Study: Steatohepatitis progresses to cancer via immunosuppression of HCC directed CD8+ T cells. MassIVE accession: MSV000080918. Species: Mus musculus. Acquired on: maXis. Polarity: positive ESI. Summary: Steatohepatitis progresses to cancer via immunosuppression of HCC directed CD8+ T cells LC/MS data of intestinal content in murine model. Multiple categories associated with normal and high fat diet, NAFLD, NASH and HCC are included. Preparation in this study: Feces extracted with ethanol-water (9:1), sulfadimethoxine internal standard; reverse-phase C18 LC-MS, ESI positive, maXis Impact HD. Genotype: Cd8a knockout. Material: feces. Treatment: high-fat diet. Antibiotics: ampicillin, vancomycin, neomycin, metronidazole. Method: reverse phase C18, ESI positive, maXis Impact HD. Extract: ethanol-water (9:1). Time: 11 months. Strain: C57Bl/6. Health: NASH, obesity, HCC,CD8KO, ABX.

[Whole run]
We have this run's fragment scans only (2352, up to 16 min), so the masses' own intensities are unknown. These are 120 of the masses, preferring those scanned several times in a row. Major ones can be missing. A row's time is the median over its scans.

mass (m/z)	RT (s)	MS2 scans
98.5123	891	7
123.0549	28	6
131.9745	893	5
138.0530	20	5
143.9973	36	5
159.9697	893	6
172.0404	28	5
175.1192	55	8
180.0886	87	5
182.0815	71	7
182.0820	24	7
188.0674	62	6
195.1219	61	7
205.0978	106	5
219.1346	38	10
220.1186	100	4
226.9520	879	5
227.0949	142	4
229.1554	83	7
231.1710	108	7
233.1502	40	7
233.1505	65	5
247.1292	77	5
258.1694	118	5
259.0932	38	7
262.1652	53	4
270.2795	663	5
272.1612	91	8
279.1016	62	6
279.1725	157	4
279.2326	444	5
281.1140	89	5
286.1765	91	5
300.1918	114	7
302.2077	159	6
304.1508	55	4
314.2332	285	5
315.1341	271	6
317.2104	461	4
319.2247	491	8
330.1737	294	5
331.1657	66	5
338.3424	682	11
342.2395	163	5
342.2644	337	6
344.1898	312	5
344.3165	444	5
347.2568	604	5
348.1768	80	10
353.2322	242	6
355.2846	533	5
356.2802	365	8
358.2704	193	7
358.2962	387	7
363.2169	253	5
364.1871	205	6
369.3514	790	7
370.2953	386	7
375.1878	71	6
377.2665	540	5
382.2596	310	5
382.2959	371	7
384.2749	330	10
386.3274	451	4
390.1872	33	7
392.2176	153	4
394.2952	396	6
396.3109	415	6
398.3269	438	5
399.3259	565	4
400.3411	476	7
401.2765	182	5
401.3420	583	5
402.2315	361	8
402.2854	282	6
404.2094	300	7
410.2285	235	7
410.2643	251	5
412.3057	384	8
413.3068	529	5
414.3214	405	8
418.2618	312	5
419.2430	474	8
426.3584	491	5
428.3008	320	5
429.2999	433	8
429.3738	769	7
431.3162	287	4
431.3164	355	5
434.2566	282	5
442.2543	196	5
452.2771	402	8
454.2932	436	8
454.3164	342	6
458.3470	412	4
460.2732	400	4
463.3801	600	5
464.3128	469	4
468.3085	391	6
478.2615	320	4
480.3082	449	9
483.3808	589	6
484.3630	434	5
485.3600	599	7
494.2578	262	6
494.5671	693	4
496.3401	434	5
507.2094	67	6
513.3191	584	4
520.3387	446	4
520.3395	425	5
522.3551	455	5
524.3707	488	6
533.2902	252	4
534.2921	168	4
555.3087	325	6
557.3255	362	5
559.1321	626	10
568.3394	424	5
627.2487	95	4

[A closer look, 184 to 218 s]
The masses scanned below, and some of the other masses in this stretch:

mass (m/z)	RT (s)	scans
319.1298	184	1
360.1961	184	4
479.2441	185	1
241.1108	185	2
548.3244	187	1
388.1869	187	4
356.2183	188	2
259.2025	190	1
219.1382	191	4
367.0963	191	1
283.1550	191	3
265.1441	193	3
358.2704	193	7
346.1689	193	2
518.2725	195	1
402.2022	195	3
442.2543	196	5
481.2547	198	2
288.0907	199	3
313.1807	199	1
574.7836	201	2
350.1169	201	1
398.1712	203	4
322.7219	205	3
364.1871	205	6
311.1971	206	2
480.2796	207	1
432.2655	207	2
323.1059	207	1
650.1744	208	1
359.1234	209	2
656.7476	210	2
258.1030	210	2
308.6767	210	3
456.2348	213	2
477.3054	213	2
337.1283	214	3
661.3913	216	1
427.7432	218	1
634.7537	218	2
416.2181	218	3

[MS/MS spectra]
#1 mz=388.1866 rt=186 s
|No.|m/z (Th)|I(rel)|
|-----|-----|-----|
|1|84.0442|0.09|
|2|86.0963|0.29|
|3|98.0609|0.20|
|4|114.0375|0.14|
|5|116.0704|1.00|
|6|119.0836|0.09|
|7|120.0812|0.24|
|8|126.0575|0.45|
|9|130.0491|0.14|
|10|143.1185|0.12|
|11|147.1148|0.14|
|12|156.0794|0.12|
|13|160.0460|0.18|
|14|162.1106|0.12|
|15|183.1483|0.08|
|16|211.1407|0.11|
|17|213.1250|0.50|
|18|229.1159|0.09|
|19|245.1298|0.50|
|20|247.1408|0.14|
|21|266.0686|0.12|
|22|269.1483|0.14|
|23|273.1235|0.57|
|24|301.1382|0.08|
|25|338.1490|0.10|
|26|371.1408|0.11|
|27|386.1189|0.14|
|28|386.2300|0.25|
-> Best ion formula, uncertain: C20H26N3O5+. Confidence 0.59.
Peaks:
  338.1490 = C19H20N3O3+
  273.1235 = C15H17N2O3+
  269.1483 = C13H21N2O4+
  229.1159 = C10H17N2O4+
  183.1483 = C10H19N2O+
  156.0794 = C11H10N+
  143.1185 = C7H15N2O+
  130.0491 = C5H8NO3+
  120.0812 = C8H10N+
  116.0704 = C5H10NO2+
  98.0609 = C5H8NO+
  86.0963 = C5H12N+
  84.0442 = C4H6NO+
Chance of each structure for C20H25N3O5 [M+H]+:
  CC1NC(=O)C(C)OC(=O)C2CCCN2C(=O)C(Cc2ccccc2)NC1=O (in silico) 0.10
  O=C1CCN(C(=O)NC(Cc2ccccc2)C(=O)N2CCCC2C(=O)O)CC1 0.06
  not listed 0.84

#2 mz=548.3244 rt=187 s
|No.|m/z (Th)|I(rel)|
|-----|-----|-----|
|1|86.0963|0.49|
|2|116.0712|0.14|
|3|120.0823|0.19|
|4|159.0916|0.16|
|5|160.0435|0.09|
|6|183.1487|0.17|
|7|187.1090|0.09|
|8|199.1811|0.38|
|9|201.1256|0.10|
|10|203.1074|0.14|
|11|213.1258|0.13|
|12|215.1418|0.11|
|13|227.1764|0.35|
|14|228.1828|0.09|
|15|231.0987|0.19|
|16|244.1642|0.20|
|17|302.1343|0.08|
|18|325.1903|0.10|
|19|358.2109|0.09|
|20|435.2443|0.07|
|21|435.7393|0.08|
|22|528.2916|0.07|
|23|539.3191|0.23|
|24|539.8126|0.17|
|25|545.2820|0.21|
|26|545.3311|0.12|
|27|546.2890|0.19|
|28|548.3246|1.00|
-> Small ions: 116.0712 C5H10NO2+, 86.0963 C5H12N+. No confident formula. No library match.

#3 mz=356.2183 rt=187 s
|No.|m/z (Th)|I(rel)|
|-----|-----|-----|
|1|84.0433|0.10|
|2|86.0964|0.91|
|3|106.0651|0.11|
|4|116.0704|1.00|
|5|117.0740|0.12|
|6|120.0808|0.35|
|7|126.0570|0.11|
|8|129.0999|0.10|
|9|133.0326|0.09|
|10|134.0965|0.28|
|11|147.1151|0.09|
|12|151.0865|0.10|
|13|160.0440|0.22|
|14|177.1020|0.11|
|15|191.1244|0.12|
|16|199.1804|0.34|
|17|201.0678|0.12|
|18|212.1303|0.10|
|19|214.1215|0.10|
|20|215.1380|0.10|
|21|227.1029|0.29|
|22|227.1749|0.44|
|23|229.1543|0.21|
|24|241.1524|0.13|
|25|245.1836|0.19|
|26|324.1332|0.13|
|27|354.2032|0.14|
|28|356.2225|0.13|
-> Likely formula C17H29N3O5 ([M+H]+, ion C17H30N3O5+). A better scan would help confirm this. Confidence 0.73.
Peaks:
  245.1836 = C12H25N2O3+
  241.1524 = C12H21N2O3+
  229.1543 = C11H21N2O3+
  227.1749 = C12H23N2O2+
  227.1029 = C10H15N2O4+
  215.1380 = C10H19N2O3+
  214.1215 = C14H16NO+
  199.1804 = C11H23N2O+
  177.1020 = C10H13N2O+
  151.0865 = C8H11N2O+
  147.1151 = C11H15+
  134.0965 = C9H12N+
  120.0808 = C8H10N+
  116.0704 = C5H10NO2+
  106.0651 = C7H8N+
  86.0964 = C5H12N+
  84.0433 = C4H6NO+
Chance of each structure for C17H29N3O5 [M+H]+:
  CCCNC1OC1C(=O)NC(C(=O)N1CCCC1C(=O)O)C(C)CC 0.11
  CCCNC(=O)C1OC1NC(C(=O)N1CCCC1C(=O)O)C(C)CC 0.04
  not listed 0.85

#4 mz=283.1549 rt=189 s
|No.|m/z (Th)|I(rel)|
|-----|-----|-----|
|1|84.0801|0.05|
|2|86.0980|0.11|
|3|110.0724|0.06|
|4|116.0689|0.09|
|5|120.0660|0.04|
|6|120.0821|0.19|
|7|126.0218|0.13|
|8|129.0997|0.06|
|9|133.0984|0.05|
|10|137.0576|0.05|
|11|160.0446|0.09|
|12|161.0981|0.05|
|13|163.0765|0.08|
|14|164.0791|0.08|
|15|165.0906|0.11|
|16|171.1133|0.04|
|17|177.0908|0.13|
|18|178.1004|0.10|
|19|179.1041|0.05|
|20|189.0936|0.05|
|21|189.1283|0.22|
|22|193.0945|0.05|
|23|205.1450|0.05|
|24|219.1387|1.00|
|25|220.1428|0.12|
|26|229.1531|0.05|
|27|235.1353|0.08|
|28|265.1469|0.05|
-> Neutral losses: CH2O2 + H2O to 219.1387. Small ions: 86.0980 C5H12N+. Candidate ion formulas, none certain: C14H24N2O2P+ 0.16. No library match.

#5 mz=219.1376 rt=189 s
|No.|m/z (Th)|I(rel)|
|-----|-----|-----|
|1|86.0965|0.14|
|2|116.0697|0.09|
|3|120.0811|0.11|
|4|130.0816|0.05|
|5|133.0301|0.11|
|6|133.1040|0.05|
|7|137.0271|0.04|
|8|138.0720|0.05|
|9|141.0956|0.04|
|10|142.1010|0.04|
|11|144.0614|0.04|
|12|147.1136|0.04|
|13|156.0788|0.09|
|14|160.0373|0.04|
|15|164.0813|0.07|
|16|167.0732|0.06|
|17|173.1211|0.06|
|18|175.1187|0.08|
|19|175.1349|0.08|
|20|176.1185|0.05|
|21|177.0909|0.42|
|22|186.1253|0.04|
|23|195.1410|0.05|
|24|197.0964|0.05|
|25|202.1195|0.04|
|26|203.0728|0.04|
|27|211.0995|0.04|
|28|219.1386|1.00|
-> Neutral losses: C3H6 to 177.0909. Small ions: 86.0965 C5H12N+. No confident formula. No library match.

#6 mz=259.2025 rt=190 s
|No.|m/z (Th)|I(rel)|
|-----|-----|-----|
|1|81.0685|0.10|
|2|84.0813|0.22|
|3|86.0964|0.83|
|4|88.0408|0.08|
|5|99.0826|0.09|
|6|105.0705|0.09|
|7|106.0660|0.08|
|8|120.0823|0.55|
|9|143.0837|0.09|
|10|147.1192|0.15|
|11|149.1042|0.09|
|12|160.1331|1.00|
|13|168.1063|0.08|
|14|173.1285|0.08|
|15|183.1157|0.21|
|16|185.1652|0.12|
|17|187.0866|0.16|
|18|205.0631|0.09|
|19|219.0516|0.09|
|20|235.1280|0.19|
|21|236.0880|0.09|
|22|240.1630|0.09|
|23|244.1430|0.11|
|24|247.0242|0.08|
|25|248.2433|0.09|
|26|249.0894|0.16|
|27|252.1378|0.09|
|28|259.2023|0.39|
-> Likely formula C13H26N2O3 ([M+H]+, ion C13H27N2O3+). Confidence 0.74.
Peaks:
  259.2023 = precursor
  185.1652 = C10H21N2O+ (C3H6O2 lost)
  173.1285 = C8H17N2O2+ (C5H10O lost)
  160.1331 = C8H18NO2+ (C5H9NO lost)
  120.0823 = C8H10N+
  106.0660 = C7H8N+
  105.0705 = C8H9+
  88.0408 = C3H6NO2+
  86.0964 = C5H12N+
  84.0813 = C5H10N+
  81.0685 = C6H9+

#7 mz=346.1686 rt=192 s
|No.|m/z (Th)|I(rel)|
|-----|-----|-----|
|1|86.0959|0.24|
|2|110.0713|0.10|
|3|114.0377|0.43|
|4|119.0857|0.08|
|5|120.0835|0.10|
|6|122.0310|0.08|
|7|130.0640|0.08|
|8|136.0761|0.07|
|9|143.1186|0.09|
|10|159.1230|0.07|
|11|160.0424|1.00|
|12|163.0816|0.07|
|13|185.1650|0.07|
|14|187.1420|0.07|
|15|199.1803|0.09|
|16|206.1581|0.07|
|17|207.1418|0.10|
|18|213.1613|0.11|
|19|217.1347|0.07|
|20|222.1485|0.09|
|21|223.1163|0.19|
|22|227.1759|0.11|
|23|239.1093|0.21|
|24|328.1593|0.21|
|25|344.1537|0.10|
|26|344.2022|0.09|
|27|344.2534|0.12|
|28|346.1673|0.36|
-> Neutral losses: H2O to 328.1593. Small ions: 119.0857 C9H11+, 86.0959 C5H12N+. No confident formula. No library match.

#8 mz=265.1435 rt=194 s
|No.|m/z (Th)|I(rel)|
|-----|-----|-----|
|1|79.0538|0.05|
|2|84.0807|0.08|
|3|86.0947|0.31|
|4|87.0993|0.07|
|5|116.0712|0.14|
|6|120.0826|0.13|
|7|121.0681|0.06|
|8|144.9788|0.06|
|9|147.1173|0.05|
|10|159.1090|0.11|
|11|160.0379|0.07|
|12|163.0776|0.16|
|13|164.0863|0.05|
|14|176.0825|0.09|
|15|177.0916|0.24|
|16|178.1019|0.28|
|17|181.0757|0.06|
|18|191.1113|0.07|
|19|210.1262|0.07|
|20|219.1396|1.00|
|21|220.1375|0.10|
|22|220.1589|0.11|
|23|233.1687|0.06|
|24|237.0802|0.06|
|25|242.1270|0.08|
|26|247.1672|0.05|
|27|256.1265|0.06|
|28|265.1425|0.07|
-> Neutral losses: CH2O2 to 219.1396. Small ions: 147.1173 C11H15+, 116.0712 C5H10NO2+, 86.0947 C5H12N+, 84.0807 C5H10N+. No confident formula. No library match.

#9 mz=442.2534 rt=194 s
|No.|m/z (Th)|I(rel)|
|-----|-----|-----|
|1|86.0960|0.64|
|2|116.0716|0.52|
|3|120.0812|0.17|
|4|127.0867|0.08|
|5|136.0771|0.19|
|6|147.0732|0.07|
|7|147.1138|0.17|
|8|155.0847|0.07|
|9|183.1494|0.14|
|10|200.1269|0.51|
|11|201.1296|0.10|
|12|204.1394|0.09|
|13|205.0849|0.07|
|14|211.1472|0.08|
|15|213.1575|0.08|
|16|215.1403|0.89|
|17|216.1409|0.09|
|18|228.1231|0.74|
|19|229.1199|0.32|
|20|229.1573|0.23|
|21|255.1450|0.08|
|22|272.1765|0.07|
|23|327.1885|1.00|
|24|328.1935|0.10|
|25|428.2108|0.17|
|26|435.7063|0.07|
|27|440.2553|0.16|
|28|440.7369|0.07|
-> [M+H]+ of C21H35N3O7; a weak lead is COC(=O)CCC(=O)NC(CC(C)C)C(=O)NC(C(=O)N1CCCC1C(=O)O)C(C)C or something close to it. Confidence 0.51.
Peaks:
  327.1885 = C16H27N2O5+
  255.1450 = C10H23O7+
  229.1573 = C16H21O+
  228.1231 = C11H18NO4+
  215.1403 = C10H19N2O3+
  213.1575 = C11H21N2O2+
  211.1472 = C16H19+
  205.0849 = C12H13O3+
  204.1394 = C13H18NO+
  200.1269 = C10H18NO3+
  183.1494 = C10H19N2O+
  155.0847 = C12H11+
  147.1138 = C6H15N2O2+
  136.0771 = C8H10NO+
  127.0867 = C6H11N2O+
  120.0812 = C8H10N+
  116.0716 = C5H10NO2+
  86.0960 = C5H12N+
Chance of each structure for C21H35N3O7 [M+H]+:
  COC(=O)CCC(=O)NC(CC(C)C)C(=O)NC(C(=O)N1CCCC1C(=O)O)C(C)C 0.11
  CC(C)CC(NC(=O)CCCC(=O)O)C(=O)NC(C(=O)N1CCCC1C(=O)O)C(C)C (in silico) 0.03
  not listed 0.86

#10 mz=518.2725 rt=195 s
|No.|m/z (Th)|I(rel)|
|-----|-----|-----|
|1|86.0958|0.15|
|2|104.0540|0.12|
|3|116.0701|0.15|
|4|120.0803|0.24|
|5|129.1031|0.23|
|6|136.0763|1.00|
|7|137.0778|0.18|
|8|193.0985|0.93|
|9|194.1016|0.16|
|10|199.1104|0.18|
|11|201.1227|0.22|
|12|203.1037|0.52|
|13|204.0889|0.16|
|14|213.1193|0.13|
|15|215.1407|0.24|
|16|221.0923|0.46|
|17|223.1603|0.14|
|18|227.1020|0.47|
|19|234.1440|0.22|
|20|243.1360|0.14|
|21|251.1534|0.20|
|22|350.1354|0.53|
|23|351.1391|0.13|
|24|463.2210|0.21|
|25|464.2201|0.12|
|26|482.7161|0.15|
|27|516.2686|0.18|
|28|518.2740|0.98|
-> Small ions: 116.0701 C5H10NO2+, 86.0958 C5H12N+. No confident formula. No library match.

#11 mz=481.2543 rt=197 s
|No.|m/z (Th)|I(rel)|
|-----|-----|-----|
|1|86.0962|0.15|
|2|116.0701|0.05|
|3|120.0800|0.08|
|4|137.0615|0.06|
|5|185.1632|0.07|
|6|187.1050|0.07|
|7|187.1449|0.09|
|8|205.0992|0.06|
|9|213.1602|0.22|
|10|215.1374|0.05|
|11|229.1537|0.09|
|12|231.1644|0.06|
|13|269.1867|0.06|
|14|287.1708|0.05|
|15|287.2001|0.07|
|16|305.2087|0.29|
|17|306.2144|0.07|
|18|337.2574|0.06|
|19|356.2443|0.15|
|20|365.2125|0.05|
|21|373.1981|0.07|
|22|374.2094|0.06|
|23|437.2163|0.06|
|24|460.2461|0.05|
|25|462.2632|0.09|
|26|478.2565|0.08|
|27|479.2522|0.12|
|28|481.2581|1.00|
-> Small ions: 116.0701 C5H10NO2+, 86.0962 C5H12N+. No confident formula. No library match.

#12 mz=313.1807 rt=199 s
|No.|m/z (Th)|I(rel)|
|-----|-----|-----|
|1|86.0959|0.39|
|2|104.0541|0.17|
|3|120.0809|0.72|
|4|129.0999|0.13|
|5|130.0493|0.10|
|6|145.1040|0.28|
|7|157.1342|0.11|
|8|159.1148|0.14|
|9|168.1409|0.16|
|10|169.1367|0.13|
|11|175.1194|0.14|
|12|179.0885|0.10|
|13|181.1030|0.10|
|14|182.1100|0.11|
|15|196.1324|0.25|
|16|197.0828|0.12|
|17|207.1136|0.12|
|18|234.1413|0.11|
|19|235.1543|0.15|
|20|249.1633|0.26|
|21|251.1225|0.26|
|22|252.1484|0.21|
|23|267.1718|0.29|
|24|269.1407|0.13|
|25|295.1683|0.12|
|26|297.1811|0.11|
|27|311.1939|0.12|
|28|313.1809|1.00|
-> Neutral losses: H2O to 295.1683, CH2O2 + H2O to 249.1633. Small ions: 86.0959 C5H12N+. No confident formula. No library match.

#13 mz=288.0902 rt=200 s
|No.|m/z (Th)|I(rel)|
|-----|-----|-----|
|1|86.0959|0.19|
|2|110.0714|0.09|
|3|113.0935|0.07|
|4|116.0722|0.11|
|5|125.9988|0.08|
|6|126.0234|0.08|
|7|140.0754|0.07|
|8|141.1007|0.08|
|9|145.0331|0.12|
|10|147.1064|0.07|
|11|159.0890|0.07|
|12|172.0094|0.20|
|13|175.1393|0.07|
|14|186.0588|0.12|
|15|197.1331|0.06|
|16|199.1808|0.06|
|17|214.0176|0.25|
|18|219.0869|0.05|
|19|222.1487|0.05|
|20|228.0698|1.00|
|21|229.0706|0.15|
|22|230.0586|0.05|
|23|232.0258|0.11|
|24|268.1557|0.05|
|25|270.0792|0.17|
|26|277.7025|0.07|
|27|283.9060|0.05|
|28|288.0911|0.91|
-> Best ion formula, uncertain: C12H18NO5S+. A better scan would help confirm this. Confidence 0.72.
Peaks:
  288.0911 = precursor
  270.0792 = C12H16NO4S+ (H2O lost)
  232.0258 = C8H10NO5S+ (C4H8 lost)
  228.0698 = C10H14NO3S+ (C2H4O2 lost)
  214.0176 = C8H8NO4S+ (C4H10O lost)
  186.0588 = C8H12NO2S+
  145.0331 = C6H9O2S+
  126.0234 = C2H8NO3S+
  116.0722 = C5H10NO2+
  86.0959 = C5H12N+

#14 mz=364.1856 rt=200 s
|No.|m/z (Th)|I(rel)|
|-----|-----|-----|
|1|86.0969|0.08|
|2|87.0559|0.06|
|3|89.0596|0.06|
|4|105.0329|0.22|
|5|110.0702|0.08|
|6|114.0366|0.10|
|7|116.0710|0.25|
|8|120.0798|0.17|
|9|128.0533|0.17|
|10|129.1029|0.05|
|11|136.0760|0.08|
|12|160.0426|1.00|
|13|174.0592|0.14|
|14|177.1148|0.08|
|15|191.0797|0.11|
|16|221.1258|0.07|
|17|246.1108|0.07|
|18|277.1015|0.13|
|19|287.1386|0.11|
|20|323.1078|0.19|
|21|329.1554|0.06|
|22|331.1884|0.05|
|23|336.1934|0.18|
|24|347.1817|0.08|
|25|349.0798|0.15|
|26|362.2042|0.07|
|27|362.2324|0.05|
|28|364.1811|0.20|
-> Best ion formula, uncertain: C18H26N3O5+. A better scan would help confirm this. Some main peaks are unassigned, so the spectrum may be mixed.

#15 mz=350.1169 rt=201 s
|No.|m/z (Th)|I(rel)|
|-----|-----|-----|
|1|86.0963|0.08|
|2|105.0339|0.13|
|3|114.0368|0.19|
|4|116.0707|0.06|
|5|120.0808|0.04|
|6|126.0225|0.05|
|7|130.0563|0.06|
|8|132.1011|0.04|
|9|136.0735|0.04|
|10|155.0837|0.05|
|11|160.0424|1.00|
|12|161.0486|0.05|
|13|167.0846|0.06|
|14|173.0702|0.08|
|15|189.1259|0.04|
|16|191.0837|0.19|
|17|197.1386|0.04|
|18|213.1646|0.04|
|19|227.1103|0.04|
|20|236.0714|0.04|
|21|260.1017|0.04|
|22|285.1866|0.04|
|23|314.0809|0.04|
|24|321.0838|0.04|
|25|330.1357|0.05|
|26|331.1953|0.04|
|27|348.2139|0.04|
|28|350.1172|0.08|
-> [M+H]+ of C16H19N3O4S; probably Ampicillin, CC1(C)SC2C(NC(=O)C(N)c3ccccc3)C(=O)N2C1C(=O)O or a near isomer. Confidence 0.79.
Peaks:
  350.1172 = precursor
  260.1017 = C13H14N3O3+ (C3H6OS lost)
  173.0702 = C10H9N2O+
  160.0424 = C6H10NO2S+
  126.0225 = C2H8NO3S+
  120.0808 = C8H10N+
  116.0707 = C5H10NO2+
  114.0368 = C5H8NS+
  105.0339 = C7H5O+
  86.0963 = C5H12N+
Chance of each structure for C16H19N3O4S [M+H]+:
  Ampicillin, CC1(C)SC2C(NC(=O)C(N)c3ccccc3)C(=O)N2C1C(=O)O 0.34
  Penicillin T, CC1(C)SC2C(NC(=O)Cc3ccc(N)cc3)C(=O)N2C1C(=O)O 0.08
  not listed 0.58

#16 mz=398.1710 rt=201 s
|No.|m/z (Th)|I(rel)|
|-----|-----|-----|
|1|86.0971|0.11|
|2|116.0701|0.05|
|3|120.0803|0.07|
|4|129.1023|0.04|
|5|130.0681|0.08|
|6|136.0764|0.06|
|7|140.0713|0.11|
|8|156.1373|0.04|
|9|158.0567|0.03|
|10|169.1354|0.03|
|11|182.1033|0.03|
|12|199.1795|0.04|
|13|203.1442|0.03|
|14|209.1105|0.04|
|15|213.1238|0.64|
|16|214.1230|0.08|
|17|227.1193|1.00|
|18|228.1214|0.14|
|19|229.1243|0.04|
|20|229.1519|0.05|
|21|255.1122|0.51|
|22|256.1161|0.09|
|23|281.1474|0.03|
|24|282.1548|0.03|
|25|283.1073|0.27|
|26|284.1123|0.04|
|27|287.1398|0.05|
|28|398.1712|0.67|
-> Likely formula C21H23N3O5 ([M+H]+, ion C21H24N3O5+). Confidence 0.81.
Peaks:
  398.1712 = precursor
  287.1398 = C16H19N2O3+
  283.1073 = C16H15N2O3+
  255.1122 = C15H15N2O2+
  227.1193 = C14H15N2O+
  214.1230 = C14H16NO+
  213.1238 = C10H17N2O3+
  156.1373 = C9H18NO+
  140.0713 = C7H10NO2+
  136.0764 = C8H10NO+
  120.0803 = C8H10N+
  116.0701 = C5H10NO2+
  86.0971 = C5H12N+
Chance of each structure for C21H23N3O5 [M+H]+:
  O=C(Cc1c[nH]c2ccccc12)C(=O)N1CCCC1C(=O)N1CCCC1C(=O)O (in silico) 0.21
  not listed 0.79

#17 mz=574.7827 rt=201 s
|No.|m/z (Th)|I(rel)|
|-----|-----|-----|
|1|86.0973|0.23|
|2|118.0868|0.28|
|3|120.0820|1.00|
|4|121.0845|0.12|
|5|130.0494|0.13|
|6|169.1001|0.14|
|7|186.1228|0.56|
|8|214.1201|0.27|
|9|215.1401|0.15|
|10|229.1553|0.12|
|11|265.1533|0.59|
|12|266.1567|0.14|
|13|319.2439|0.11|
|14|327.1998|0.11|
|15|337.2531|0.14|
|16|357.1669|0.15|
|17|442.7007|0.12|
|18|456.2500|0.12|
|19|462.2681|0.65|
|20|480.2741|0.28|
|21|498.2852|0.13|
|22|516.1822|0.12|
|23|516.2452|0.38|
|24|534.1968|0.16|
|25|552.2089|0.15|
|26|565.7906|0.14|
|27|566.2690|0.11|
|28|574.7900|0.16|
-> Small ions: 118.0868 C5H12NO2+, 86.0973 C5H12N+. No confident formula. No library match.

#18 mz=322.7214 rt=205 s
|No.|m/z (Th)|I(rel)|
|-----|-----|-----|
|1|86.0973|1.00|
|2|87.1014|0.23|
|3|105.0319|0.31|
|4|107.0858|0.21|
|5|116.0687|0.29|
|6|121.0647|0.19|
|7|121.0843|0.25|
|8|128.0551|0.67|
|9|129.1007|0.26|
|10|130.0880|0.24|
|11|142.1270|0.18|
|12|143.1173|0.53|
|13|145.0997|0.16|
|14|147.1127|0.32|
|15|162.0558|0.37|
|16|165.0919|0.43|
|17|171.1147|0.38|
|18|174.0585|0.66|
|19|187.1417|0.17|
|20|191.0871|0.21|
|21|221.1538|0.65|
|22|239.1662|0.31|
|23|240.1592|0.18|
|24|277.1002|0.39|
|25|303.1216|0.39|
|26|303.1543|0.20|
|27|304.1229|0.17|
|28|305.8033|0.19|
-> Small ions: 121.0843 C5H13O3+, 107.0858 C8H11+, 86.0973 C5H12N+. No confident formula. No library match.

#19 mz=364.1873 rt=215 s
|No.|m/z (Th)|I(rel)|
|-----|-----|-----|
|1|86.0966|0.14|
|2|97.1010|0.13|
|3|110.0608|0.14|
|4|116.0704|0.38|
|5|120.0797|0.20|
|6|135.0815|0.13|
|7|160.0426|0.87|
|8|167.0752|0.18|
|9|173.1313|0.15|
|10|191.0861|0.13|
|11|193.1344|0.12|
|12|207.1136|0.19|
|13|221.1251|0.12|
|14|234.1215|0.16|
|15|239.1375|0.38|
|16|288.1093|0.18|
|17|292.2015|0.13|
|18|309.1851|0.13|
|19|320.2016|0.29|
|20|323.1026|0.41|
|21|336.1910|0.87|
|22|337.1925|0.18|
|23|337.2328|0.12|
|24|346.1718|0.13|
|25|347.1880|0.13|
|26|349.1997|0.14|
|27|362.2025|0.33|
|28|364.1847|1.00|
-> Best ion formula, uncertain: C18H26N3O5+. A better scan would help confirm this. Confidence 0.88.
Peaks:
  364.1847 = precursor
  336.1910 = C17H26N3O4+ (CO lost)
  292.2015 = C16H26N3O2+ (C2O3 lost)
  239.1375 = C12H19N2O3+
  207.1136 = C11H15N2O2+
  193.1344 = C11H17N2O+
  191.0861 = C15H11+
  173.1313 = C13H17+
  135.0815 = C9H11O+
  120.0797 = C8H10N+
  116.0704 = C5H10NO2+
  110.0608 = C6H8NO+
  97.1010 = C7H13+
  86.0966 = C5H12N+

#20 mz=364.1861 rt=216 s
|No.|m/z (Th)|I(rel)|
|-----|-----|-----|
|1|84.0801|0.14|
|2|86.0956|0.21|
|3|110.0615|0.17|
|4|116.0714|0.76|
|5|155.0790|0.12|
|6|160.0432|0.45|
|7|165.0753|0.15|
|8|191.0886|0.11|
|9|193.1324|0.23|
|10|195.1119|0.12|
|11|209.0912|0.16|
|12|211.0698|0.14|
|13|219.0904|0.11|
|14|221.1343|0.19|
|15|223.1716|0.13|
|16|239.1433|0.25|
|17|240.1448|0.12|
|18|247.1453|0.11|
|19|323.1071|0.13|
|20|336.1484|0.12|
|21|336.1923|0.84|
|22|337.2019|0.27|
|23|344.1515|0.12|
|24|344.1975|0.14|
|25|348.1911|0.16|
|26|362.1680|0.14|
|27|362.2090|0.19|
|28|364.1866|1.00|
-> Best ion formula, uncertain: C18H26N3O5+. A better scan would help confirm this. Confidence 0.90.
Peaks:
  364.1866 = precursor
  336.1923 = C17H26N3O4+ (CO lost)
  247.1453 = C14H19N2O2+
  239.1433 = C17H19O+
  221.1343 = C17H17+
  219.0904 = C15H11N2+
  211.0698 = C9H11N2O4+
  209.0912 = C10H13N2O3+
  195.1119 = C10H15N2O2+
  193.1324 = C11H17N2O+
  165.0753 = C6H13O5+
  116.0714 = C5H10NO2+
  110.0615 = C6H8NO+
  86.0956 = C5H12N+
  84.0801 = C5H10N+

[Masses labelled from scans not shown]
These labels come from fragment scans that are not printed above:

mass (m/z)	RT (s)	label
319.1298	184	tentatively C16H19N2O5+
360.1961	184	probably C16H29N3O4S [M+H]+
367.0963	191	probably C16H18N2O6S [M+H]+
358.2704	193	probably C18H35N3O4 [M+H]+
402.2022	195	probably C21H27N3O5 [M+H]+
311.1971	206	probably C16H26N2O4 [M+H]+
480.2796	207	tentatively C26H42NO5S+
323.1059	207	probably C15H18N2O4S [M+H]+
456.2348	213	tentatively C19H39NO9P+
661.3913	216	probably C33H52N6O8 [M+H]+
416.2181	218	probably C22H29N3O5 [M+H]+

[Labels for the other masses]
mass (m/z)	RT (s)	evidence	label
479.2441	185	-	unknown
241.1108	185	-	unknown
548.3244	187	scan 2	unknown
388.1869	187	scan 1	tentatively C20H26N3O5+
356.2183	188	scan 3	probably C17H29N3O5 [M+H]+
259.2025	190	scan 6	probably C13H26N2O3 [M+H]+
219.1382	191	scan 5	unknown
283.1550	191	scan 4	unknown
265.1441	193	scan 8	unknown
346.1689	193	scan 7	unknown
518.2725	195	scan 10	unknown
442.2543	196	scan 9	tentatively COC(=O)CCC(=O)NC(CC(C)C)C(=O)NC(C(=O)N1CCCC1C(=O)O)C(C)C or an isomer, C21H35N3O7 [M+H]+
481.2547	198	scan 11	unknown
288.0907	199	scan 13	tentatively C12H18NO5S+
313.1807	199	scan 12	unknown
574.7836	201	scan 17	unknown
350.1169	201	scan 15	likely Ampicillin or an isomer, C16H19N3O4S [M+H]+
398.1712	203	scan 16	probably C21H23N3O5 [M+H]+
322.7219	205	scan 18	unknown
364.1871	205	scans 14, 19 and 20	tentatively C18H26N3O5+ (the spectrum may be mixed)
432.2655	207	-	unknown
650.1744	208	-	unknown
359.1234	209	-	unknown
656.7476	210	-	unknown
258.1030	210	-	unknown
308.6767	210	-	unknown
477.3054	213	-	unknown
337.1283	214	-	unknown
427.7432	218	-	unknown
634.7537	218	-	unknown